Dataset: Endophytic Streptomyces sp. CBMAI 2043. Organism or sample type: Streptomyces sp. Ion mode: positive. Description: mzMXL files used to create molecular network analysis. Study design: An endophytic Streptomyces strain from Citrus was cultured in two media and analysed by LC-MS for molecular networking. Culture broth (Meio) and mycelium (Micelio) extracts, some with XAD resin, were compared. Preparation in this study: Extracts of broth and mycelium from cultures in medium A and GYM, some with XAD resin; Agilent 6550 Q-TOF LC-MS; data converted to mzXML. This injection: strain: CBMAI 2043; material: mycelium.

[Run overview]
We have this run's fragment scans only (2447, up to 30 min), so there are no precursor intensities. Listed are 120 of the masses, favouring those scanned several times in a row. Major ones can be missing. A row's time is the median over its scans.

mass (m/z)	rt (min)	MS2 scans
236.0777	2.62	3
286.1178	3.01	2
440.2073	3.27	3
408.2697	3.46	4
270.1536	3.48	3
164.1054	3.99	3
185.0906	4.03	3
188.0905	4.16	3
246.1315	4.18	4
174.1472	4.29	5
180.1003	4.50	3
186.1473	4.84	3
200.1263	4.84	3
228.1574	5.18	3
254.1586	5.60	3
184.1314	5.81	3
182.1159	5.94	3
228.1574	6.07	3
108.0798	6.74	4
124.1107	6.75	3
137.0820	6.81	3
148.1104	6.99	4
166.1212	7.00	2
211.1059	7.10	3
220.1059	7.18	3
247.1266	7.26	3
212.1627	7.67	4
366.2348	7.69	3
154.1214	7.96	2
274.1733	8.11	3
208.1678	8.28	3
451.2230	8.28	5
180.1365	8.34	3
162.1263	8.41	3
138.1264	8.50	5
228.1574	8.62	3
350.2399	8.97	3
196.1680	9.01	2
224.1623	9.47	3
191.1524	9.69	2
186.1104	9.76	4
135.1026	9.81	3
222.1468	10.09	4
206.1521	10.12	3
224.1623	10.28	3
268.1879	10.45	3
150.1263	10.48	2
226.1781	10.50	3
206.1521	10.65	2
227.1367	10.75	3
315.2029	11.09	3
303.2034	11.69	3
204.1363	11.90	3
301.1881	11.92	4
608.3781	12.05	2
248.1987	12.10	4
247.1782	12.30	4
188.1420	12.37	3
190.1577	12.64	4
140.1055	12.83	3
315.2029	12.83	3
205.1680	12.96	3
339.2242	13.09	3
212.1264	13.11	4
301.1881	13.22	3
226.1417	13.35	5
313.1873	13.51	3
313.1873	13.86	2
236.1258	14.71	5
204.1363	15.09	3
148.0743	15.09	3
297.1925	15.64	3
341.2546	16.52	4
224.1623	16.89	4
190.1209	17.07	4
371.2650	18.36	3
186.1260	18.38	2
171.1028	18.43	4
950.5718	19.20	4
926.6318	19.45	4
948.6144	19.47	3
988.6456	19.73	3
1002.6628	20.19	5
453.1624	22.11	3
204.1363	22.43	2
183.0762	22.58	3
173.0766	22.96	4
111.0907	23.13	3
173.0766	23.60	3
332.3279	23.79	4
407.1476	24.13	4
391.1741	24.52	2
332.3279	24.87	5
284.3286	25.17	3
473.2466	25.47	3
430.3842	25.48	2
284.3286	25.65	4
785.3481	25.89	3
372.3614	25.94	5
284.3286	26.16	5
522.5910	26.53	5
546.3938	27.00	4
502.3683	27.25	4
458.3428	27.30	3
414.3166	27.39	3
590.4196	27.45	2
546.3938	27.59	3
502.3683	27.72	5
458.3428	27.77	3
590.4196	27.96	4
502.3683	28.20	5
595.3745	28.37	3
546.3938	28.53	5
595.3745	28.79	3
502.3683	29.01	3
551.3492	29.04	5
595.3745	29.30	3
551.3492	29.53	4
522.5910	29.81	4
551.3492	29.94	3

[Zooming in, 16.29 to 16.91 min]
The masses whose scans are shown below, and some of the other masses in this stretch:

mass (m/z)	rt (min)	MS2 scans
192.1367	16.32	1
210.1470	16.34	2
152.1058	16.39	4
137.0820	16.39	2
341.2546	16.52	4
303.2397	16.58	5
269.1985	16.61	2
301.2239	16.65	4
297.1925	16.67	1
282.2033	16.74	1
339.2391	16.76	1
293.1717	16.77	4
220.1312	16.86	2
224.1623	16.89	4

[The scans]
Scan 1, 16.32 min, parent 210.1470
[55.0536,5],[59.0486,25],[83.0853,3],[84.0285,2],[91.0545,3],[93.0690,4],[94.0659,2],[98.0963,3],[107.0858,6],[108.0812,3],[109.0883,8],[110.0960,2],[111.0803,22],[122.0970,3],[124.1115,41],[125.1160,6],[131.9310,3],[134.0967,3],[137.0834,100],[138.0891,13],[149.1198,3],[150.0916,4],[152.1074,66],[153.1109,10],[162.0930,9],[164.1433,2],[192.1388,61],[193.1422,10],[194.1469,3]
C12H20NO2+; most likely C12H19NO2 as [M+H]+. No structure assigned. Estimated probability 0.97.
Peak assignments: 55.0536: C4H7+ loss of C8H13NO2 | 59.0486: C3H7O+ loss of C9H13NO | 107.0858: C8H11+ loss of C4H9NO2 | 111.0803: C7H11O+ loss of C5H9NO | 124.1115: C8H14N+ loss of C4H6O2 | 137.0834: C8H11NO+• | 150.0916: C9H12NO+ loss of C3H8O | 152.1074: C9H14NO+ loss of C3H6O | 192.1388: C12H18NO+ loss of H2O

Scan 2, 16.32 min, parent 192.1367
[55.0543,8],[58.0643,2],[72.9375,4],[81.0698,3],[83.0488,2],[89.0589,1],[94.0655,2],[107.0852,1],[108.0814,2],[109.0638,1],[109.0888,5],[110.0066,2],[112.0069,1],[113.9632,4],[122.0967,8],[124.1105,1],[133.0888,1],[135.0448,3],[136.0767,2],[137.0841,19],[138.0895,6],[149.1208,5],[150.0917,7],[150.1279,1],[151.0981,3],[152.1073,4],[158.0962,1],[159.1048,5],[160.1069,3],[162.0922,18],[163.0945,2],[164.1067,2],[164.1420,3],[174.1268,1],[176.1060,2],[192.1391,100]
The ion is C12H18NO+. Estimated probability 0.99.
Peak assignments: 55.0543: C4H7+ loss of C8H11NO | 58.0643: C3H8N+ loss of C9H10O | 81.0698: C6H9+ loss of C6H9NO | 83.0488: C5H7O+ loss of C7H11N | 94.0655: C6H8N+ loss of C6H10O | 107.0852: C8H11+ loss of C4H7NO | 108.0814: C7H10N+ loss of C5H8O | 122.0967: C8H12N+ loss of C4H6O | 136.0767: C8H10NO+ loss of C4H8 | 137.0841: C8H11NO+• | 149.1208: C10H15N+• | 150.0917: C9H12NO+ loss of C3H6 | 150.1279: C10H16N+ loss of C2H2O | 152.1073: C9H14NO+ loss of C3H4 | 158.0962: C11H12N+ | 159.1048: C11H13N+• | 162.0922: C10H12NO+ loss of C2H6 | 164.1067: C10H14NO+ loss of C2H4 | 192.1391: C12H18NO+ (precursor)

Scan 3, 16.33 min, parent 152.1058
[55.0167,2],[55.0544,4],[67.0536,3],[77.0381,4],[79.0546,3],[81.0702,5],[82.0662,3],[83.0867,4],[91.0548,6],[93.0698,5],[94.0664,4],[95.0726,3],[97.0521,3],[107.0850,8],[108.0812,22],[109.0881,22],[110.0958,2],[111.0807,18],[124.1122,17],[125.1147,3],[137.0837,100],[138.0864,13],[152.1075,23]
C9H14NO+; most likely C9H13NO as [M+H]+. No structure assigned. Estimated probability 0.95.
Peak assignments: 81.0702: C6H9+ loss of C3H5NO | 91.0548: C7H7+ loss of C2H7NO | 93.0698: C7H9+ loss of C2H5NO | 107.0850: C8H11+ loss of CH3NO | 108.0812: C7H10N+ loss of C2H4O | 111.0807: C7H11O+ loss of C2H3N | 124.1122: C8H14N+ loss of CO | 137.0837: C8H11NO+• | 152.1075: C9H14NO+ (precursor)

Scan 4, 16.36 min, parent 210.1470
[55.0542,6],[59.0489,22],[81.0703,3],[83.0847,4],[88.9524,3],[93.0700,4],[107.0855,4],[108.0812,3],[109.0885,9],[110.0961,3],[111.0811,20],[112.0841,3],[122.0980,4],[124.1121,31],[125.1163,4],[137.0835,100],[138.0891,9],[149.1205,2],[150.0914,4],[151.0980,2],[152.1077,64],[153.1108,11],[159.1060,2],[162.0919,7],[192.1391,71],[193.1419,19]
C12H20NO2+; most likely C12H19NO2 as [M+H]+. No structure assigned. Estimated probability 0.97.
Peak assignments: 55.0542: C4H7+ loss of C8H13NO2 | 59.0489: C3H7O+ loss of C9H13NO | 93.0700: C7H9+ loss of C5H11NO2 | 107.0855: C8H11+ loss of C4H9NO2 | 111.0811: C7H11O+ loss of C5H9NO | 124.1121: C8H14N+ loss of C4H6O2 | 137.0835: C8H11NO+• | 150.0914: C9H12NO+ loss of C3H8O | 152.1077: C9H14NO+ loss of C3H6O | 162.0919: C10H12NO+ | 192.1391: C12H18NO+ loss of H2O

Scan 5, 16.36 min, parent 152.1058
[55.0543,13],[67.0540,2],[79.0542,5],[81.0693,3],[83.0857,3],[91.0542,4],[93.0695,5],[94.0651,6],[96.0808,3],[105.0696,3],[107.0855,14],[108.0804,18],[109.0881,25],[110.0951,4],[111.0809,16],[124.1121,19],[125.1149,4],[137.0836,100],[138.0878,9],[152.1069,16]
C9H14NO+; most likely C9H13NO as [M+H]+. No structure assigned. Estimated probability 0.95.
Peak assignments: 55.0543: C4H7+ loss of C5H7NO | 79.0542: C6H7+ loss of C3H7NO | 93.0695: C7H9+ loss of C2H5NO | 94.0651: C6H8N+ loss of C3H6O | 107.0855: C8H11+ loss of CH3NO | 108.0804: C7H10N+ loss of C2H4O | 111.0809: C7H11O+ loss of C2H3N | 124.1121: C8H14N+ loss of CO | 137.0836: C8H11NO+• | 152.1069: C9H14NO+ (precursor)

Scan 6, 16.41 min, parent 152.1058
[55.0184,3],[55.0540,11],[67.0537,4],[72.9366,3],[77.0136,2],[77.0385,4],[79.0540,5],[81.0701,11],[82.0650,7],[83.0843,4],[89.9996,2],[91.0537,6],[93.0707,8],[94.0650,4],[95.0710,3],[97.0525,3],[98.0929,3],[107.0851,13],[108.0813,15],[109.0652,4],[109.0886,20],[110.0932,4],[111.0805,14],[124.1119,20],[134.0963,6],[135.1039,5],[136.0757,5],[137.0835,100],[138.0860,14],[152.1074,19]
The ion is C9H14NO+. Estimated probability 0.99.
Peak assignments: 55.0540: C4H7+ loss of C5H7NO | 67.0537: C5H7+ loss of C4H7NO | 77.0385: C6H5+ loss of C3H9NO | 79.0540: C6H7+ loss of C3H7NO | 81.0701: C6H9+ loss of C3H5NO | 82.0650: C5H8N+ loss of C4H6O | 91.0537: C7H7+ loss of C2H7NO | 93.0707: C7H9+ loss of C2H5NO | 107.0851: C8H11+ loss of CH3NO | 108.0813: C7H10N+ loss of C2H4O | 109.0652: C7H9O+ loss of C2H5N | 111.0805: C7H11O+ loss of C2H3N | 124.1119: C8H14N+ loss of CO | 134.0963: C9H12N+ loss of H2O | 136.0757: C8H10NO+ loss of CH4 | 137.0835: C8H11NO+• | 152.1074: C9H14NO+ (precursor)

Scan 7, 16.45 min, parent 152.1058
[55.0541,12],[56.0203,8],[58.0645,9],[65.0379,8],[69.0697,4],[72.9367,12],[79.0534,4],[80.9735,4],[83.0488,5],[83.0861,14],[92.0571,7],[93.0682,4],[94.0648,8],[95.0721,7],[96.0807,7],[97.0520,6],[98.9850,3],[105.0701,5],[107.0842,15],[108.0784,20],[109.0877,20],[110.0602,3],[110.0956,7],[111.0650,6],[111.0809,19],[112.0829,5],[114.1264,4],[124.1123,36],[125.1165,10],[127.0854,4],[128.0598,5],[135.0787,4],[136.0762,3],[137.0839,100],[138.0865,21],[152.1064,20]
C9H14NO+; most likely C9H13NO as [M+H]+. No structure assigned. Estimated probability 0.93.
Peak assignments: 55.0541: C4H7+ loss of C5H7NO | 58.0645: C3H8N+ loss of C6H6O | 65.0379: C5H5+ loss of C4H9NO | 69.0697: C5H9+ loss of C4H5NO | 83.0488: C5H7O+ loss of C4H7N | 83.0861: C6H11+ loss of C3H3NO | 94.0648: C6H8N+ loss of C3H6O | 96.0807: C6H10N+ loss of C3H4O | 105.0701: C8H9+ loss of CH5NO | 110.0956: C7H12N+ loss of C2H2O | 111.0809: C7H11O+ loss of C2H3N | 124.1123: C8H14N+ loss of CO | 137.0839: C8H11NO+• | 152.1064: C9H14NO+ (precursor)

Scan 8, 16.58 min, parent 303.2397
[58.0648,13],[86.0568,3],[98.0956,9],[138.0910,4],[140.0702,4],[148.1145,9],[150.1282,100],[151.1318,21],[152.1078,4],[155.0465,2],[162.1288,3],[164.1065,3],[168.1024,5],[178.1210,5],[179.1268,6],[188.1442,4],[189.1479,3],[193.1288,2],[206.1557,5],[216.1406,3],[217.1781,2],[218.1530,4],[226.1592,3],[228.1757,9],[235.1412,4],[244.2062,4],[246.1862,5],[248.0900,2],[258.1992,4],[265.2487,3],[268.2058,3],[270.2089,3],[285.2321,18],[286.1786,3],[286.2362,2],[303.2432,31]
Formula C19H30N2O ([M+H]+), rings plus double bonds: 6. No structure assigned.
Peak assignments: 58.0648: C3H8N+ | 98.0956: C6H12N+ | 150.1282: C10H16N+ loss of C9H15NO | 188.1442: C13H18N+ loss of C6H13NO | 218.1530: C14H20NO+ loss of C5H11N | 228.1757: C16H22N+ loss of C3H9NO | 246.1862: C16H24NO+ loss of C3H7N | 285.2321: C19H29N2+ loss of H2O | 303.2432: C19H31N2O+ (precursor)

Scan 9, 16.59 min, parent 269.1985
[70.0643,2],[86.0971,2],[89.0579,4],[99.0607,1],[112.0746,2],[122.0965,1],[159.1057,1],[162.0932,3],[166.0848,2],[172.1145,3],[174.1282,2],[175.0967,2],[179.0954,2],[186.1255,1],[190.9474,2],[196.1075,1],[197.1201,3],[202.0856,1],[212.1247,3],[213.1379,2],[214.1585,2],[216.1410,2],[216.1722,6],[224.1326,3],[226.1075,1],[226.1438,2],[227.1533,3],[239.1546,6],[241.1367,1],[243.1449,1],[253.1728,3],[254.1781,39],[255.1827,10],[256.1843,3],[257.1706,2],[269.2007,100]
C18H25N2+; most likely C18H24N2 as [M+H]+. No structure assigned. Estimated probability 0.83.
Ranked candidates for C18H24N2 [M+H]+: 19% 4-tert-butyl-2-(4-tert-butyl-2-pyridinyl)pyridine, CC(C)(C)c1ccnc(-c2cc(C(C)(C)C)ccn2)c1 | 81% none of these
Peak assignments: 70.0643: C4H8N+ loss of C14H17N | 86.0971: C5H12N+ loss of C13H13N | 174.1282: C12H16N+ loss of C6H9N | 213.1379: C14H17N2+ loss of C4H8 | 214.1585: C15H20N+ loss of C3H5N | 227.1533: C15H19N2+ loss of C3H6 | 239.1546: C16H19N2+ loss of C2H6 | 254.1781: C17H22N2+• | 269.2007: C18H25N2+ (precursor)

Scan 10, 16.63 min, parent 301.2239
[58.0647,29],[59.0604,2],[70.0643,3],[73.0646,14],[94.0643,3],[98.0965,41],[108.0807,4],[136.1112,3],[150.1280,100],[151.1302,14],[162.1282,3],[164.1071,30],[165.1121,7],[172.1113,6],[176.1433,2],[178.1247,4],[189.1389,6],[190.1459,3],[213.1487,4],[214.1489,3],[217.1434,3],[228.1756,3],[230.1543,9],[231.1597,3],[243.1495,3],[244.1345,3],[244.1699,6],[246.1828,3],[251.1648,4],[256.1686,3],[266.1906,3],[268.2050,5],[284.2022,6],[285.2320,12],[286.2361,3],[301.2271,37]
Tentative composition C19H29N2O+. Estimated probability 0.66.
Peak assignments: 58.0647: C3H8N+ | 73.0646: C4H9O+ | 98.0965: C6H12N+ | 150.1280: C10H16N+ loss of C9H13NO | 164.1071: C10H14NO+ loss of C9H15N | 172.1113: C12H14N+ loss of C7H15NO | 189.1389: C12H17N2+ loss of C7H12O | 230.1543: C15H20NO+ loss of C4H9N | 244.1699: C16H22NO+ loss of C3H7N | 284.2022: C19H26NO+ loss of NH3 | 301.2271: C19H29N2O+ (precursor)

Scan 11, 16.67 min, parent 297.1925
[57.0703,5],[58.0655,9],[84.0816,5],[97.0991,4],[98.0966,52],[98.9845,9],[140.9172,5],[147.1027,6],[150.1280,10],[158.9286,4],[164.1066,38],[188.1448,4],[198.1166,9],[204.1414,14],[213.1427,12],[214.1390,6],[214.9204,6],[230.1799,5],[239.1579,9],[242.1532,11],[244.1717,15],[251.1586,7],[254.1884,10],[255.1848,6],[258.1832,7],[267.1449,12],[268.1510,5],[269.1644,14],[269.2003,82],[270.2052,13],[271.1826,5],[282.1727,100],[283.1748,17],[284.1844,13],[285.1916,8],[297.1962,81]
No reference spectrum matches. Tentative formulas, best first: C19H25N2O+, score 0.36. Precursor loses CO to 269.2003, C2H4 to 269.1644, HNCO to 254.1884. Low-mass fragments fit 150.1280 C10H16N+, 98.0966 C6H12N+, 58.0655 C3H8N+.

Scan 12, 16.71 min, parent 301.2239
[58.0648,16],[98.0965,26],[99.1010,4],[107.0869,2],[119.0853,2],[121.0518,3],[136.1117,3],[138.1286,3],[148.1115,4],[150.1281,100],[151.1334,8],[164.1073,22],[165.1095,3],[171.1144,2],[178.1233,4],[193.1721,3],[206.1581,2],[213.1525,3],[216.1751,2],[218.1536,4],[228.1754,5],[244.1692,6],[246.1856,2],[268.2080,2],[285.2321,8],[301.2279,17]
Tentative composition C19H29N2O+. Estimated probability 0.66.
Peak assignments: 58.0648: C3H8N+ | 98.0965: C6H12N+ | 150.1281: C10H16N+ loss of C9H13NO | 164.1073: C10H14NO+ loss of C9H15N | 178.1233: C11H16NO+ loss of C8H13N | 228.1754: C16H22N+ loss of C3H7NO | 244.1692: C16H22NO+ loss of C3H7N | 301.2279: C19H29N2O+ (precursor)

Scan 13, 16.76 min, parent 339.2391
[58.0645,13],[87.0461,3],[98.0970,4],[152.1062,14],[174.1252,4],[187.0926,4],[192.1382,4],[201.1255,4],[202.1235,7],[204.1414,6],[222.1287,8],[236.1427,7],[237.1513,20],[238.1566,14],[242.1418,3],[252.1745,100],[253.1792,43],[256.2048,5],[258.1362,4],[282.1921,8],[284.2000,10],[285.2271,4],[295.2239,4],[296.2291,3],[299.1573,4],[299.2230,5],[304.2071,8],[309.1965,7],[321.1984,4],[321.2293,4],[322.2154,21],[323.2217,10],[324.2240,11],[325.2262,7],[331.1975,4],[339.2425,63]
Tentative composition C22H31N2O+. Estimated probability 0.61.
Peak assignments: 58.0645: C3H8N+ | 98.0970: C6H12N+ | 152.1062: C9H14NO+ loss of C13H17N | 192.1382: C12H18NO+ loss of C10H13N | 202.1235: C13H16NO+ loss of C9H15N | 222.1287: C16H16N+ loss of C6H15NO | 236.1427: C17H18N+ loss of C5H13NO | 237.1513: C17H19N+• | 252.1745: C18H22N+ loss of C4H9NO | 256.2048: C18H26N+ loss of C4H5NO | 284.2000: C19H26NO+ loss of C3H5N | 304.2071: C22H26N+ loss of H2O + NH3 | 309.1965: C20H25N2O+ loss of C2H6 | 322.2154: C22H28NO+ loss of NH3 | 325.2262: C21H29N2O+ loss of CH2 | 339.2425: C22H31N2O+ (precursor)

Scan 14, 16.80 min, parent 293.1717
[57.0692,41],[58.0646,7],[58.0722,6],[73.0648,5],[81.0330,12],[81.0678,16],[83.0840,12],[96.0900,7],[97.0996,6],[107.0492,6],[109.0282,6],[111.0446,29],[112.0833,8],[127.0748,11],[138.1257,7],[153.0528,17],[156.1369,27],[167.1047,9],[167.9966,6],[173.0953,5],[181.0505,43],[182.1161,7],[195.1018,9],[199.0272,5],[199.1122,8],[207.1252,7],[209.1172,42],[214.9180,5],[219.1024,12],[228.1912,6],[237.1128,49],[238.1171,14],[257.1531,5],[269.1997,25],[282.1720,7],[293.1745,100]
The ion is C17H25O4+. Estimated probability 0.93.
Peak assignments: 57.0692: C4H9+ | 73.0648: C4H9O+ | 81.0330: C5H5O+ | 107.0492: C7H7O+ loss of C10H18O3 | 109.0282: C6H5O2+ loss of C11H20O2 | 111.0446: C6H7O2+ loss of C11H18O2 | 127.0748: C7H11O2+ loss of C10H14O2 | 173.0953: C12H13O+ loss of C5H12O3 | 181.0505: C9H9O4+ loss of C8H16 | 195.1018: C11H15O3+ loss of C6H10O | 199.1122: C14H15O+ | 209.1172: C12H17O3+ loss of C5H8O | 219.1024: C13H15O3+ loss of C4H10O | 237.1128: C13H17O4+ loss of C4H8 | 257.1531: C17H21O2+ loss of 2 H2O | 293.1745: C17H25O4+ (precursor)

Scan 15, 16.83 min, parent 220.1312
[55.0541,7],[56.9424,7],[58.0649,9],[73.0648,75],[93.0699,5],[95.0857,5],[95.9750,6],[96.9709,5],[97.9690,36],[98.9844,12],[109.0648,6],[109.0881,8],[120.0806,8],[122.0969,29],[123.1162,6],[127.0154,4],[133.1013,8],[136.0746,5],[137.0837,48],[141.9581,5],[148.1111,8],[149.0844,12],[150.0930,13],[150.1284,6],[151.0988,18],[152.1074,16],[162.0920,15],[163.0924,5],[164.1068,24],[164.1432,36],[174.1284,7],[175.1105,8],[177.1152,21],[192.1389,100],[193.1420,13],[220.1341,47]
The ion is C13H18NO2+. Estimated probability 0.97.
Peak assignments: 55.0541: C4H7+ loss of C9H11NO2 | 58.0649: C3H8N+ loss of C10H10O2 | 73.0648: C4H9O+ loss of C9H9NO | 93.0699: C7H9+ loss of C6H9NO2 | 95.0857: C7H11+ loss of C6H7NO2 | 109.0648: C7H9O+ loss of C6H9NO | 120.0806: C8H10N+ loss of C5H8O2 | 122.0969: C8H12N+ loss of C5H6O2 | 123.1162: C9H15+ loss of C4H3NO2 | 133.1013: C10H13+ loss of C3H5NO2 | 137.0837: C8H11NO+• | 149.0844: C9H11NO+• | 150.1284: C10H16N+ loss of C3H2O2 | 151.0988: C9H13NO+• | 152.1074: C9H14NO+ loss of C4H4O | 162.0920: C10H12NO+ loss of C3H6O | 164.1068: C10H14NO+ loss of C3H4O | 164.1432: C11H18N+ loss of C2O2 | 174.1284: C12H16N+ loss of CH2O2 | 177.1152: C11H15NO+• | 192.1389: C12H18NO+ loss of CO | 220.1341: C13H18NO2+ (precursor)

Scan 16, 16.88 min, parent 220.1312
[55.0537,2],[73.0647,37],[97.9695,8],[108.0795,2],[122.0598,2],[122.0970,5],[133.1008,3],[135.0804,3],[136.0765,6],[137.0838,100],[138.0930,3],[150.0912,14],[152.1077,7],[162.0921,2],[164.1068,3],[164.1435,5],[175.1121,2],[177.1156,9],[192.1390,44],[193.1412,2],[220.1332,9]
The ion is C13H18NO2+. Estimated probability 0.97.
Peak assignments: 73.0647: C4H9O+ loss of C9H9NO | 122.0970: C8H12N+ loss of C5H6O2 | 136.0765: C8H10NO+ loss of C5H8O | 137.0838: C8H11NO+• | 150.0912: C9H12NO+ loss of C4H6O | 152.1077: C9H14NO+ loss of C4H4O | 164.1435: C11H18N+ loss of C2O2 | 192.1390: C12H18NO+ loss of CO | 220.1332: C13H18NO2+ (precursor)

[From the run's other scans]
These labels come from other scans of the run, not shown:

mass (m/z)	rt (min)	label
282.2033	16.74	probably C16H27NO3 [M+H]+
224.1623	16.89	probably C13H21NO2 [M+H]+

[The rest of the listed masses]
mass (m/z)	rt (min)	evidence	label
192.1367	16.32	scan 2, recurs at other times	C12H18NO+ (perhaps background, or a peak's tail)
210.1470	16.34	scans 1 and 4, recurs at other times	probably C12H19NO2 [M+H]+ (perhaps background, or a peak's tail)
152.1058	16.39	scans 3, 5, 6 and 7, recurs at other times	probably C9H13NO [M+H]+ (perhaps background, or a peak's tail)
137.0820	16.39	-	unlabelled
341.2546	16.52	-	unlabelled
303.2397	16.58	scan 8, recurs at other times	probably C19H30N2O [M+H]+ (perhaps background, or a peak's tail)
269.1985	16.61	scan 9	probably C18H24N2 [M+H]+
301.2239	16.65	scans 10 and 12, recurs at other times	tentatively C19H29N2O+ (perhaps background, or a peak's tail)
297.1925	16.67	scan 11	unlabelled
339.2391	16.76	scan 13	tentatively C22H31N2O+
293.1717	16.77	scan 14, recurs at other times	C17H25O4+ (perhaps background, or a peak's tail)
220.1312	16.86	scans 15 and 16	C13H18NO2+